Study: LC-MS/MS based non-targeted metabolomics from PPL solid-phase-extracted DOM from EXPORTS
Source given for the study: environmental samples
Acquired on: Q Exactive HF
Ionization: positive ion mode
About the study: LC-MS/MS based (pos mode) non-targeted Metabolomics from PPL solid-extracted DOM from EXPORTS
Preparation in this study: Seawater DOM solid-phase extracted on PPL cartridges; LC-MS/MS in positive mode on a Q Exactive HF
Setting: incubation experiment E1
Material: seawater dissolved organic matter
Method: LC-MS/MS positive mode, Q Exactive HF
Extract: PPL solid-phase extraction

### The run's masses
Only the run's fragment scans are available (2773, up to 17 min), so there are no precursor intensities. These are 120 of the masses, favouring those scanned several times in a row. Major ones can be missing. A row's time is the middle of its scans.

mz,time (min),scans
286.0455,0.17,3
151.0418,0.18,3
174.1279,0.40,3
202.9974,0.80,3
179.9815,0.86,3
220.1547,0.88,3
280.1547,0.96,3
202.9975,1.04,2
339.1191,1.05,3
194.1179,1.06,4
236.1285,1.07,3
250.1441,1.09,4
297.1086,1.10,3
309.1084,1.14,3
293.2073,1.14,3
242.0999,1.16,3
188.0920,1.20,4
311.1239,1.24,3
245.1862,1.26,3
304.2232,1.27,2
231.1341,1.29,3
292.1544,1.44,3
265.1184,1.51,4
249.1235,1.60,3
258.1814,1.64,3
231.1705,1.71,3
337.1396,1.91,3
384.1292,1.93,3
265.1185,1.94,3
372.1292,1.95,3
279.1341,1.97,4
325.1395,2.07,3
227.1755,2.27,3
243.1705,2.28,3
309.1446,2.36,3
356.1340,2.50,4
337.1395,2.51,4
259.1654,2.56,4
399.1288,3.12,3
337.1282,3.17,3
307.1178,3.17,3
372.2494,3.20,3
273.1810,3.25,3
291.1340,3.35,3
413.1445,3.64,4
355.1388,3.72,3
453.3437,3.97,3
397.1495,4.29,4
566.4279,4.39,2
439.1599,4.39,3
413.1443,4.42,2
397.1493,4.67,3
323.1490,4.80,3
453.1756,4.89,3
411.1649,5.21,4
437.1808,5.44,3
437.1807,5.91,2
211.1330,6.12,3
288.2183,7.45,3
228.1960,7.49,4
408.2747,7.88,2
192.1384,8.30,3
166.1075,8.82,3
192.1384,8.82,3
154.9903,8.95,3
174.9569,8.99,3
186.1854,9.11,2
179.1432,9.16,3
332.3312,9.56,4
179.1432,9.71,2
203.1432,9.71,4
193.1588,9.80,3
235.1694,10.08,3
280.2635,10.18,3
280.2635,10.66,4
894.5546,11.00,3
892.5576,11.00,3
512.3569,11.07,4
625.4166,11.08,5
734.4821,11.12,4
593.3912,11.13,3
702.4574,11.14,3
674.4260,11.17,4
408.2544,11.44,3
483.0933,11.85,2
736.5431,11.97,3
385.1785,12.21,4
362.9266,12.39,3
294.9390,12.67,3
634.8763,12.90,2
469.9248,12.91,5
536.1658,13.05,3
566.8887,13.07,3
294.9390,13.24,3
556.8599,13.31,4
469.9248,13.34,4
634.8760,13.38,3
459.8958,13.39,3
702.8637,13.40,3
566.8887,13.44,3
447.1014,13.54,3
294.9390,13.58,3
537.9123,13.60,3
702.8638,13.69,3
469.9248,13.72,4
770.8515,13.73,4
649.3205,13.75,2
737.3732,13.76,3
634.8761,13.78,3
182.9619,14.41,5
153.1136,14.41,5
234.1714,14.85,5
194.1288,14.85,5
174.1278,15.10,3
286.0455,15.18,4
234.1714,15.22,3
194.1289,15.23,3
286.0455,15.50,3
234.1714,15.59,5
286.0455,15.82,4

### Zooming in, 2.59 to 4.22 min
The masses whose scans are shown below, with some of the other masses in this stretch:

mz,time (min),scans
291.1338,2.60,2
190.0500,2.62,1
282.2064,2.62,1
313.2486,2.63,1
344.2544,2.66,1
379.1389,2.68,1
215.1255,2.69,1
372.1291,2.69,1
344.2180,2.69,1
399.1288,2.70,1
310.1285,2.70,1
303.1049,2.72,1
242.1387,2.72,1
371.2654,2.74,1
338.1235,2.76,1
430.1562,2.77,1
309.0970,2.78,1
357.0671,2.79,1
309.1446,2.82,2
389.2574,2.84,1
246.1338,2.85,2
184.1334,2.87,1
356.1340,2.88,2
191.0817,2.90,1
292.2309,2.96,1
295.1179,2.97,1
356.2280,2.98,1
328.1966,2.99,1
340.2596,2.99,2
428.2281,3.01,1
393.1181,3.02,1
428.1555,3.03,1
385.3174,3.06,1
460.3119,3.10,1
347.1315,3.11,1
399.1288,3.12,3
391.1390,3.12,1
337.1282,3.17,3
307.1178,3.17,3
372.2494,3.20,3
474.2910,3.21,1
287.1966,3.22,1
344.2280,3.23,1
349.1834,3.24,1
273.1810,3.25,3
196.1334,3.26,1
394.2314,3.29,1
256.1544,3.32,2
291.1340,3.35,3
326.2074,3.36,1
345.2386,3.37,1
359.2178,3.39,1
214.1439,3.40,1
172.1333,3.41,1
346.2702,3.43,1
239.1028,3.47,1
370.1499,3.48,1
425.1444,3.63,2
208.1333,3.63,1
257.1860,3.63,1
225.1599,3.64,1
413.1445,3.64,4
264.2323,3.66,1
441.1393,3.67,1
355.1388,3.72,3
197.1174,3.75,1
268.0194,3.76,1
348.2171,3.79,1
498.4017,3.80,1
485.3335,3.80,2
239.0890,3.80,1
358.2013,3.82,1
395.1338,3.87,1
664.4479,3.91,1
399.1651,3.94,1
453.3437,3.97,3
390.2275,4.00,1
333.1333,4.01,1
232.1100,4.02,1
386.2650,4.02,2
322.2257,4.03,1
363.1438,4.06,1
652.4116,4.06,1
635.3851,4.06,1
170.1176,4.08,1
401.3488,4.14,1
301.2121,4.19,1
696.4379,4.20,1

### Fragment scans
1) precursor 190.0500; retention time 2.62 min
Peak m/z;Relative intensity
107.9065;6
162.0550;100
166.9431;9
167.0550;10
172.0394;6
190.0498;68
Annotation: Best ion formula, uncertain: C10H8NO3+. This spectrum alone may not be enough to confirm it. Confidence 0.84.
Annotated peaks: 162.0550 C9H8NO2+ loss of CO; 172.0394 C10H6NO2+ loss of H2O; 190.0498 precursor
Chance of each structure for C10H7NO3 [M+H]+: Kynurenic acid, O=C(O)c1cc(=O)c2ccccc2[nH]1: 0.38; 8-hydroxy-2-quinolinecarboxylic acid, O=C(O)c1ccc2cccc(O)c2n1: 0.04; not listed: 0.58

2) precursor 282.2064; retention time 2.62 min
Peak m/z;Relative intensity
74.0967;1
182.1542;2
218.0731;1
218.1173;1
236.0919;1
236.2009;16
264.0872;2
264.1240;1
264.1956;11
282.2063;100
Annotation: Ion formula C16H28NO3+; adduct and structure open. Confidence 0.99.
Annotated peaks: 74.0967 C4H12N+; 182.1542 C11H20NO+ loss of C5H8O2; 236.2009 C15H26NO+ loss of CH2O2; 264.1956 C16H26NO2+ loss of H2O; 282.2063 precursor

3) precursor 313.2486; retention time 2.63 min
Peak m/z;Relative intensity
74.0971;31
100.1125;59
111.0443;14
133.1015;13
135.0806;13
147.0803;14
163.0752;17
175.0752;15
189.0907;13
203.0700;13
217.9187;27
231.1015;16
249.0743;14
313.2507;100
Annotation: Likely formula C17H32N2O3 ([M+H]+, ion C17H33N2O3+). Confidence 0.82. Class: Fatty Acyls. A better scan would help confirm this.
Annotated peaks: 74.0971 C4H12N+; 100.1125 C6H14N+; 111.0443 C6H7O2+; 133.1015 C10H13+; 135.0806 C9H11O+; 147.0803 C10H11O+; 163.0752 C10H11O2+; 313.2507 precursor
Chance of each structure for C17H32N2O3 [M+H]+: O=C(O)CCCCC(=O)NCCCCCCNC1CCCC1 (in silico): 0.16; not listed: 0.84

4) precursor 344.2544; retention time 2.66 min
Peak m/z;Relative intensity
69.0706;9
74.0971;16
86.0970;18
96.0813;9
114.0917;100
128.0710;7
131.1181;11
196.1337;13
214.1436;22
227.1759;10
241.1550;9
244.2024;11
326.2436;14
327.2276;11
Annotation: Likely formula C17H33N3O4 ([M+H]+, ion C17H34N3O4+). Confidence 0.71.
Annotated peaks: 69.0706 C5H9+; 74.0971 C4H12N+; 86.0970 C5H12N+; 96.0813 C6H10N+; 114.0917 C6H12NO+; 128.0710 C6H10NO2+; 131.1181 C6H15N2O+; 196.1337 C11H18NO2+ loss of C6H16N2O2; 214.1436 C11H20NO3+ loss of C6H14N2O; 227.1759 C12H23N2O2+ loss of C5H11NO2; 241.1550 C12H21N2O3+ loss of C5H13NO; 244.2024 C12H26N3O2+ loss of C5H8O2

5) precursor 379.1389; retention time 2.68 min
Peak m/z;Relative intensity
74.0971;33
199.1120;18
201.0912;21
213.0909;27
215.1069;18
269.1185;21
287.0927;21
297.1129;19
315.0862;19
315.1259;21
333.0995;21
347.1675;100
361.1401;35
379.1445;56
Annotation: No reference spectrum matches. No formula scored well. Small ions: 74.0971 C4H12N+.

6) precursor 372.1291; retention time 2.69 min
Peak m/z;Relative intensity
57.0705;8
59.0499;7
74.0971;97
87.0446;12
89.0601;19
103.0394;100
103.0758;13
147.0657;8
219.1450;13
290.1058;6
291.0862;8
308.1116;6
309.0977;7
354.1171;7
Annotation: Ion formula C16H22NO9+; adduct and structure open. Confidence 0.94.
Annotated peaks: 57.0705 C4H9+; 59.0499 C3H7O+; 87.0446 C4H7O2+; 89.0601 C4H9O2+; 103.0394 C4H7O3+; 103.0758 C5H11O2+; 147.0657 C6H11O4+; 309.0977 C15H17O7+ loss of CH5NO2

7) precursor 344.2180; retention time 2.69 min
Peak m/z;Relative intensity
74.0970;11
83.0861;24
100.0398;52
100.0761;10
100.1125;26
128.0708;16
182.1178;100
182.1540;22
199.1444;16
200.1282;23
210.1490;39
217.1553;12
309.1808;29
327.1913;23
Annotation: Likely formula C16H29N3O5 ([M+H]+, ion C16H30N3O5+). Confidence 0.95.
Annotated peaks: 74.0970 C4H12N+; 83.0861 C6H11+; 100.0398 C4H6NO2+; 100.0761 C5H10NO+; 100.1125 C6H14N+; 128.0708 C6H10NO2+; 182.1178 C10H16NO2+ loss of C6H14N2O3; 182.1540 C11H20NO+ loss of C5H10N2O4; 199.1444 C10H19N2O2+ loss of C6H11NO3; 200.1282 C10H18NO3+ loss of C6H12N2O2; 210.1490 C12H20NO2+ loss of C4H10N2O3; 217.1553 C10H21N2O3+ loss of C6H9NO2

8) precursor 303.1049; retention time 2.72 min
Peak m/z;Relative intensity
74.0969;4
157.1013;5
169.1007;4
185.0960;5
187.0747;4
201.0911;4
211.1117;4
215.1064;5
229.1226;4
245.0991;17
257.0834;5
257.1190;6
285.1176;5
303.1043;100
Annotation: Ion formula C11H20NaO8+; adduct and structure open. Another ion of the same compound would help confirm this.

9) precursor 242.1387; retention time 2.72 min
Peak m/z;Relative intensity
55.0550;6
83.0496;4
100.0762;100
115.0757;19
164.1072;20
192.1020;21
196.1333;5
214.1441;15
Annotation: Ion formula C12H20NO4+; adduct and structure open. Confidence 1.00.
Annotated peaks: 55.0550 C4H7+ loss of C8H13NO4; 83.0496 C5H7O+ loss of C7H13NO3; 100.0762 C5H10NO+ loss of C7H10O3; 115.0757 C6H11O2+ loss of C6H9NO2; 164.1072 C10H14NO+ loss of C2H6O3; 192.1020 C11H14NO2+; 196.1333 C11H18NO2+ loss of CH2O2; 214.1441 C11H20NO3+ loss of CO

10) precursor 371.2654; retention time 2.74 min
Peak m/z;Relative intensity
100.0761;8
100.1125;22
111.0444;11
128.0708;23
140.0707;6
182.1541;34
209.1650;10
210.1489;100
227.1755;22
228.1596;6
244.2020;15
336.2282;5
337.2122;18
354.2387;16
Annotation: Ion formula C18H35N4O4+; adduct and structure open. Confidence 1.00.
Annotated peaks: 100.0761 C5H10NO+; 100.1125 C6H14N+; 111.0444 C6H7O2+; 128.0708 C6H10NO2+; 140.0707 C7H10NO2+; 182.1541 C11H20NO+ loss of C7H15N3O3; 209.1650 C12H21N2O+ loss of C6H14N2O3; 210.1489 C12H20NO2+ loss of C6H15N3O2; 227.1755 C12H23N2O2+ loss of C6H12N2O2; 228.1596 C12H22NO3+ loss of C6H13N3O; 244.2020 C12H26N3O2+ loss of C6H9NO2; 336.2282 C18H30N3O3+ loss of H2O + NH3; 354.2387 C18H32N3O4+ loss of NH3

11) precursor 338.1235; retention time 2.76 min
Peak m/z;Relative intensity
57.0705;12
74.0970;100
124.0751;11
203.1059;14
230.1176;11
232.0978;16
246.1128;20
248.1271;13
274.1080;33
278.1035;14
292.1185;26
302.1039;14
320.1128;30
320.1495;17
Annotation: Likely formula C16H19NO7 ([M+H]+, ion C16H20NO7+). Confidence 0.83.
Annotated peaks: 57.0705 C4H9+; 74.0970 C4H12N+; 124.0751 C7H10NO+; 230.1176 C14H16NO2+ loss of C2H4O5; 232.0978 C13H14NO3+ loss of C3H6O4; 246.1128 C14H16NO3+ loss of C2H4O4; 274.1080 C15H16NO4+ loss of CH2O2 + H2O; 278.1035 C14H16NO5+ loss of C2H4O2; 292.1185 C15H18NO5+ loss of CH2O2; 302.1039 C16H16NO5+ loss of 2 H2O

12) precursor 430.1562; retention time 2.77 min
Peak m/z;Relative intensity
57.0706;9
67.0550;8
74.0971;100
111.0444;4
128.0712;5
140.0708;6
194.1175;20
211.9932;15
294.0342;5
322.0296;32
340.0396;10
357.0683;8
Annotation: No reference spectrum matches. No formula scored well. Small ions: 140.0708 C7H10NO2+, 128.0712 C6H10NO2+, 74.0971 C4H12N+, 57.0706 C4H9+.

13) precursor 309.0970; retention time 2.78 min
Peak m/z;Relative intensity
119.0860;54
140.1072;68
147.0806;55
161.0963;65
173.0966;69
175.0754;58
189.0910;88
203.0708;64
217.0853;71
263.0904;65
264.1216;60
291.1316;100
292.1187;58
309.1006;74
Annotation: Likely formula C15H16O7 ([M+H]+, ion C15H17O7+). Confidence 0.90.
Annotated peaks: 119.0860 C9H11+ loss of C6H6O7; 147.0806 C10H11O+ loss of C5H6O6; 161.0963 C11H13O+ loss of C4H4O6; 173.0966 C12H13O+ loss of C3H4O6; 175.0754 C11H11O2+ loss of C4H6O5; 189.0910 C12H13O2+ loss of C3H4O5; 203.0708 C12H11O3+ loss of C3H6O4; 309.1006 precursor

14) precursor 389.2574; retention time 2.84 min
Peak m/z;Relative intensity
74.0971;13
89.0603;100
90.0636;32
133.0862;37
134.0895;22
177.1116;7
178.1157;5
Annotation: [M+NH4]+ of C16H34O9, probably Octaethylene glycol, OCCOCCOCCOCCOCCOCCOCCOCCO. Confidence 0.85. Class: Organooxygen compounds. What was isolated is the M+1 isotope of that ion.

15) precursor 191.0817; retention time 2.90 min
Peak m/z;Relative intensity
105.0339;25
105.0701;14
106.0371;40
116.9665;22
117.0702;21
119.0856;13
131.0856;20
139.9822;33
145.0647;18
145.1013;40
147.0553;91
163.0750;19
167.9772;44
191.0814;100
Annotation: Best ion formula, uncertain: C10H11N2O2+.

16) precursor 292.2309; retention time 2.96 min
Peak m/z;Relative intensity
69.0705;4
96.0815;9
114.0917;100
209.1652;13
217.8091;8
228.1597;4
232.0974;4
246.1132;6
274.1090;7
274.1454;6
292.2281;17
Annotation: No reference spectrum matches. Tentative formulas, best first: C15H34NO2S+, score 0.14.

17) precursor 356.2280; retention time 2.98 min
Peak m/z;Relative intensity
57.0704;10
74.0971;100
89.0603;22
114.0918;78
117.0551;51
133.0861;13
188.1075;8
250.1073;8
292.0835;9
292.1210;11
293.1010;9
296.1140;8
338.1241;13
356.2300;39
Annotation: Best ion formula, uncertain: C15H34NO8+. This spectrum alone may not be enough to confirm it. Confidence 0.78.
Annotated peaks: 57.0704 C4H9+; 89.0603 C4H9O2+; 117.0551 C5H9O3+; 133.0861 C6H13O3+; 188.1075 C12H14NO+; 356.2300 precursor

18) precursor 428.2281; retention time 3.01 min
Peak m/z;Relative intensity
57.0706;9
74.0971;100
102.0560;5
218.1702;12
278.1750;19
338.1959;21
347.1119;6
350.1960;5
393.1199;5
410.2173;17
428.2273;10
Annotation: Best ion formula, uncertain: C21H34NO8+. Confidence 0.61.
Annotated peaks: 57.0706 C4H9+; 74.0971 C4H12N+; 102.0560 C4H8NO2+; 278.1750 C16H24NO3+ loss of C5H10O5; 428.2273 precursor

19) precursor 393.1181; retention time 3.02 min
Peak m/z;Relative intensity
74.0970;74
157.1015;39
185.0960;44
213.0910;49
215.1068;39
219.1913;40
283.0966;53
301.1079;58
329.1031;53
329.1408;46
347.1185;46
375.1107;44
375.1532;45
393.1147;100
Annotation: Likely formula C19H20O9 ([M+H]+, ion C19H21O9+). Confidence 0.79.
Annotated peaks: 157.1015 C12H13+; 185.0960 C13H13O+; 213.0910 C14H13O2+ loss of C5H8O7; 215.1068 C14H15O2+ loss of C5H6O7; 283.0966 C17H15O4+ loss of C2H6O5; 301.1079 C17H17O5+ loss of C2H4O4; 329.1031 C18H17O6+ loss of CH2O2 + H2O; 393.1147 precursor

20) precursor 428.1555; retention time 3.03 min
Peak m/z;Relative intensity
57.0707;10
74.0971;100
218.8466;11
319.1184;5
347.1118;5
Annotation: Best ion formula, uncertain: C19H26NO10+. Another ion of the same compound would help confirm this. Confidence 0.89.
Annotated peaks: 57.0707 C4H9+; 319.1184 C17H19O6+ loss of C2H7NO4

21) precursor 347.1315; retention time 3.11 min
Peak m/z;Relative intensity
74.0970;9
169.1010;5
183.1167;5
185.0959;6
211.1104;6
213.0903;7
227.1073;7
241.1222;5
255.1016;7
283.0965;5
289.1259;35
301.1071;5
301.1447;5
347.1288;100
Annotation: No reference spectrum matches. No formula scored well. Small ions: 74.0970 C4H12N+.

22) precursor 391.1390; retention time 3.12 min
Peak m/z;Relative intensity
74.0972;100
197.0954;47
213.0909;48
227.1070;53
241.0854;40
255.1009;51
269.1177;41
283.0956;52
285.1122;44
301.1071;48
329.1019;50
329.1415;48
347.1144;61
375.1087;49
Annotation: Likely formula C20H22O8 ([M+H]+, ion C20H23O8+). Confidence 0.76.
Annotated peaks: 213.0909 C14H13O2+ loss of C6H10O6; 227.1070 C15H15O2+ loss of C5H8O6; 269.1177 C17H17O3+ loss of C3H6O5; 285.1122 C17H17O4+ loss of C3H6O4; 301.1071 C17H17O5+ loss of C3H6O3; 347.1144 C18H19O7+ loss of C2H4O; 375.1087 C19H19O8+ loss of CH4

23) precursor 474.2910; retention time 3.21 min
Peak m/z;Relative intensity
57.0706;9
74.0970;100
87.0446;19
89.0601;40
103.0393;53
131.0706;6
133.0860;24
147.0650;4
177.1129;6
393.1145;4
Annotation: Best ion formula, uncertain: C20H44NO11+. Confidence 0.82.
Annotated peaks: 57.0706 C4H9+; 87.0446 C4H7O2+; 89.0601 C4H9O2+; 103.0393 C4H7O3+; 131.0706 C6H11O3+; 133.0860 C6H13O3+; 147.0650 C6H11O4+; 177.1129 C8H17O4+

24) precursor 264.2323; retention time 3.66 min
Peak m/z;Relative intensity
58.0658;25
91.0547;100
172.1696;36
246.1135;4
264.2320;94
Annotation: Likely formula C17H30NO ([M]+, ion C17H30NO+). Confidence 0.85.
Annotated peaks: 58.0658 C3H8N+; 91.0547 C7H7+ loss of C10H23NO; 172.1696 C10H22NO+ loss of C7H8; 264.2320 precursor
Chance of each structure for C17H30NO [M]+: C[N+](C)(CCCCCCCCO)Cc1ccccc1 (in silico): 0.23; not listed: 0.77

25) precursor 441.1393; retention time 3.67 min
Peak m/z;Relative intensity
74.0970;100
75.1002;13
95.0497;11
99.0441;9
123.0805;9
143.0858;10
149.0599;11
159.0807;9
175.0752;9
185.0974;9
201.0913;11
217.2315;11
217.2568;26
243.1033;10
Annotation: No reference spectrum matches. No formula scored well. Small ions: 143.0858 C11H11+, 123.0805 C8H11O+, 99.0441 C5H7O2+, 95.0497 C6H7O+, 74.0970 C4H12N+.

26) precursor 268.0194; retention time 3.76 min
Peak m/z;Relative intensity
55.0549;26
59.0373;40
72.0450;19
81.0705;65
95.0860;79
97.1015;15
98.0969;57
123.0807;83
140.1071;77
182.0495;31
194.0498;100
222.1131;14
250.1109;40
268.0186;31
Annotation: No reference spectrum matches. Tentative formulas, best first: C12H11ClNO2S+, score 0.88. If right, neutral C12H10ClNO2S, [M+H]+. Assuming C12H11ClNO2S+: fragments: 81.0705 C6H9+, 72.0450 C3H6NO+, 55.0549 C4H7+.

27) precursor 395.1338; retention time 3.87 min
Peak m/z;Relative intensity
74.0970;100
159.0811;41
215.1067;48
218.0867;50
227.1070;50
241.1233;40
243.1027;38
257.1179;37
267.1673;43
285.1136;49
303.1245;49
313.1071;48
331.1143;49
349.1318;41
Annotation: Likely formula C19H22O9 ([M+H]+, ion C19H23O9+). Confidence 0.80.
Annotated peaks: 159.0811 C11H11O+; 215.1067 C14H15O2+ loss of C5H8O7; 227.1070 C15H15O2+ loss of C4H8O7; 241.1233 C16H17O2+ loss of C3H6O7; 243.1027 C15H15O3+ loss of C4H8O6; 257.1179 C16H17O3+ loss of C3H6O6; 285.1136 C17H17O4+ loss of C2H6O5; 303.1245 C17H19O5+ loss of C2H4O4; 313.1071 C18H17O5+

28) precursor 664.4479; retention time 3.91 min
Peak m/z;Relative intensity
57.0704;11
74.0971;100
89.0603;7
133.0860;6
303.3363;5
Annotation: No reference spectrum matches. No formula scored well. Small ions: 133.0860 C6H13O3+, 89.0603 C4H9O2+, 74.0971 C4H12N+, 57.0704 C4H9+.

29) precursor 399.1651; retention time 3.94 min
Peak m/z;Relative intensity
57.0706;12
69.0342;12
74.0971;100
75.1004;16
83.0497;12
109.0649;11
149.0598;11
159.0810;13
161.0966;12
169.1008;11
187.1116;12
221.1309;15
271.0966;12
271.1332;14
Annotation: Ion formula C19H27O9+; adduct and structure open. Another ion of the same compound would help confirm this. Confidence 0.93.
Annotated peaks: 57.0706 C4H9+; 69.0342 C4H5O+; 83.0497 C5H7O+; 109.0649 C7H9O+; 149.0598 C9H9O2+; 159.0810 C11H11O+; 161.0966 C11H13O+; 169.1008 C13H13+; 187.1116 C13H15O+; 271.0966 C16H15O4+; 271.1332 C17H19O3+

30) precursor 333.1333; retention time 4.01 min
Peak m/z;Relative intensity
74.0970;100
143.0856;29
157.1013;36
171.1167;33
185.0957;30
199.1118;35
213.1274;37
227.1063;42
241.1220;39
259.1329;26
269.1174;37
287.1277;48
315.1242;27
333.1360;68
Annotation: Likely formula C18H20O6 ([M+H]+, ion C18H21O6+). Confidence 0.93.
Annotated peaks: 143.0856 C11H11+ loss of C7H10O6; 157.1013 C12H13+ loss of C6H8O6; 171.1167 C13H15+ loss of C5H6O6; 185.0957 C13H13O+ loss of C5H8O5; 199.1118 C14H15O+ loss of C4H6O5; 213.1274 C15H17O+ loss of C3H4O5; 259.1329 C16H19O3+ loss of C2H2O3; 269.1174 C17H17O3+ loss of CH2O2 + H2O; 287.1277 C17H19O4+ loss of CH2O2; 315.1242 C18H19O5+ loss of H2O; 333.1360 precursor

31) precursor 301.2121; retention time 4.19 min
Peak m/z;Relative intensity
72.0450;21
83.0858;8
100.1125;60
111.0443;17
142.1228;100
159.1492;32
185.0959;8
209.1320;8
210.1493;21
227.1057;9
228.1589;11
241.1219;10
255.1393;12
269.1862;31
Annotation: Likely formula C15H28N2O4 ([M+H]+, ion C15H29N2O4+). Confidence 0.85.
Annotated peaks: 72.0450 C3H6NO+; 83.0858 C6H11+; 100.1125 C6H14N+; 111.0443 C6H7O2+ loss of C9H22N2O2; 142.1228 C8H16NO+ loss of C7H13NO3; 159.1492 C8H19N2O+ loss of C7H10O3; 210.1493 C12H20NO2+ loss of C3H9NO2; 269.1862 C14H25N2O3+ loss of CH4O
Chance of each structure for C15H28N2O4 [M+H]+: CC(=O)NCCCCCCNC(=O)CCCCCC(=O)O (in silico): 0.13; not listed: 0.87

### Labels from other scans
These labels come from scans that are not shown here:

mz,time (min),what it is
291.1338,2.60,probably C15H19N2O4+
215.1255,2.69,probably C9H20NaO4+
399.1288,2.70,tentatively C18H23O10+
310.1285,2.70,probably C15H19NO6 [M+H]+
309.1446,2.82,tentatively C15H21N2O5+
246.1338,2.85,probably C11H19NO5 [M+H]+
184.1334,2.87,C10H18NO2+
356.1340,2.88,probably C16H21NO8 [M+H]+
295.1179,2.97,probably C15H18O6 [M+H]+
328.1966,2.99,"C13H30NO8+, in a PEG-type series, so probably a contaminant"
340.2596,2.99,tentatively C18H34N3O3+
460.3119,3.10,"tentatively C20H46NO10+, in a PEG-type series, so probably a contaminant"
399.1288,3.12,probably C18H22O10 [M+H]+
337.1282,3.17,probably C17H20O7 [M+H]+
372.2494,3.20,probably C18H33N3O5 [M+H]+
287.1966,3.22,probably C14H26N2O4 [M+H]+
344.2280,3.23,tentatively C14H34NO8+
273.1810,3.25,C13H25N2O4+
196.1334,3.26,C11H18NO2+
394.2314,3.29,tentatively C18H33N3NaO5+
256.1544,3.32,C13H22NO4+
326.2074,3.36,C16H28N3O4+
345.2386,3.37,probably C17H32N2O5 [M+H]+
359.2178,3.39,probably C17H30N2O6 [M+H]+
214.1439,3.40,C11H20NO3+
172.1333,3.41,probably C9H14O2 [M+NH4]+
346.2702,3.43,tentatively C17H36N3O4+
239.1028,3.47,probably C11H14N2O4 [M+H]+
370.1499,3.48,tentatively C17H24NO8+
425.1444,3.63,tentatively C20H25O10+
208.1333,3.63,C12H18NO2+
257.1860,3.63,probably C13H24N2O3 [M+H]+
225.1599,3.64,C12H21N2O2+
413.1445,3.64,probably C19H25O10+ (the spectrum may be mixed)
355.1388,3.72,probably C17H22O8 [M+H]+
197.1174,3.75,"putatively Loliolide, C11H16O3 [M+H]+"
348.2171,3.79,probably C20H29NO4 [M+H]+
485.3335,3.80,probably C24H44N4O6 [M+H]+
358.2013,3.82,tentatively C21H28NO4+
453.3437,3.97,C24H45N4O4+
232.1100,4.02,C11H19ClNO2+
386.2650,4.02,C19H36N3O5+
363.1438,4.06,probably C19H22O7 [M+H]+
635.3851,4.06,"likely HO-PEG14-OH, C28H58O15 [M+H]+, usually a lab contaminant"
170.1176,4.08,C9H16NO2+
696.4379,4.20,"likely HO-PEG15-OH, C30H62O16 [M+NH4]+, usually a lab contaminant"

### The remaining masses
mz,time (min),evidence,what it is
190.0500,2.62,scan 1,tentatively C10H8NO3+
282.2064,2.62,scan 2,C16H28NO3+
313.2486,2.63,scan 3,probably C17H32N2O3 [M+H]+
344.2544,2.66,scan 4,probably C17H33N3O4 [M+H]+
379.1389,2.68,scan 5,unassigned
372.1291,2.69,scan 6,C16H22NO9+
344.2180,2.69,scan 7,probably C16H29N3O5 [M+H]+
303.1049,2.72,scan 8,probably C11H20NaO8+
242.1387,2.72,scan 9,C12H20NO4+
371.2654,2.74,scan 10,C18H35N4O4+
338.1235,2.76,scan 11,probably C16H19NO7 [M+H]+
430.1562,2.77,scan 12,unassigned
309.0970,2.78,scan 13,probably C15H16O7 [M+H]+
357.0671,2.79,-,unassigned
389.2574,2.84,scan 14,perhaps an isotope peak of C16H38NO9+
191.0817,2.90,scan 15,tentatively C10H11N2O2+
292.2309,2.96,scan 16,unassigned
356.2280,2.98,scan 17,tentatively C15H34NO8+
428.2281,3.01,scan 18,tentatively C21H34NO8+
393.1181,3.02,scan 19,probably C19H20O9 [M+H]+
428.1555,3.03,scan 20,tentatively C19H26NO10+
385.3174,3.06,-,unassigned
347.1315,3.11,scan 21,unassigned
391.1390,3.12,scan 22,probably C20H22O8 [M+H]+
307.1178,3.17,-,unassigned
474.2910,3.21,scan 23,tentatively C20H44NO11+
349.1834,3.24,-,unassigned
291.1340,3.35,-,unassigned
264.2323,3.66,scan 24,probably C17H30NO [M]+
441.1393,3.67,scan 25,unassigned
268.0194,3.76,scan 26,unassigned
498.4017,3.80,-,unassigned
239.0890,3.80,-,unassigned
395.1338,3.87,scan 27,probably C19H22O9 [M+H]+
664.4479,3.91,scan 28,unassigned
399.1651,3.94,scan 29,probably C19H27O9+
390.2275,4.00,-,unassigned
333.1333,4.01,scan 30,probably C18H20O6 [M+H]+
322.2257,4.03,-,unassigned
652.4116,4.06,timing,"probably [M+NH4]+ of the molecule that gives 635.3851 (likely HO-PEG14-OH), usually a lab contaminant"
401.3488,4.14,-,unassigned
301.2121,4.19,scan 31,probably C15H28N2O4 [M+H]+

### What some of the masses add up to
- At 4.06 min, 2 masses probably come from one molecule, likely HO-PEG14-OH (C28H58O15), usually a lab contaminant: 635.3851 [M+H]+ and 652.4116 [M+NH4]+.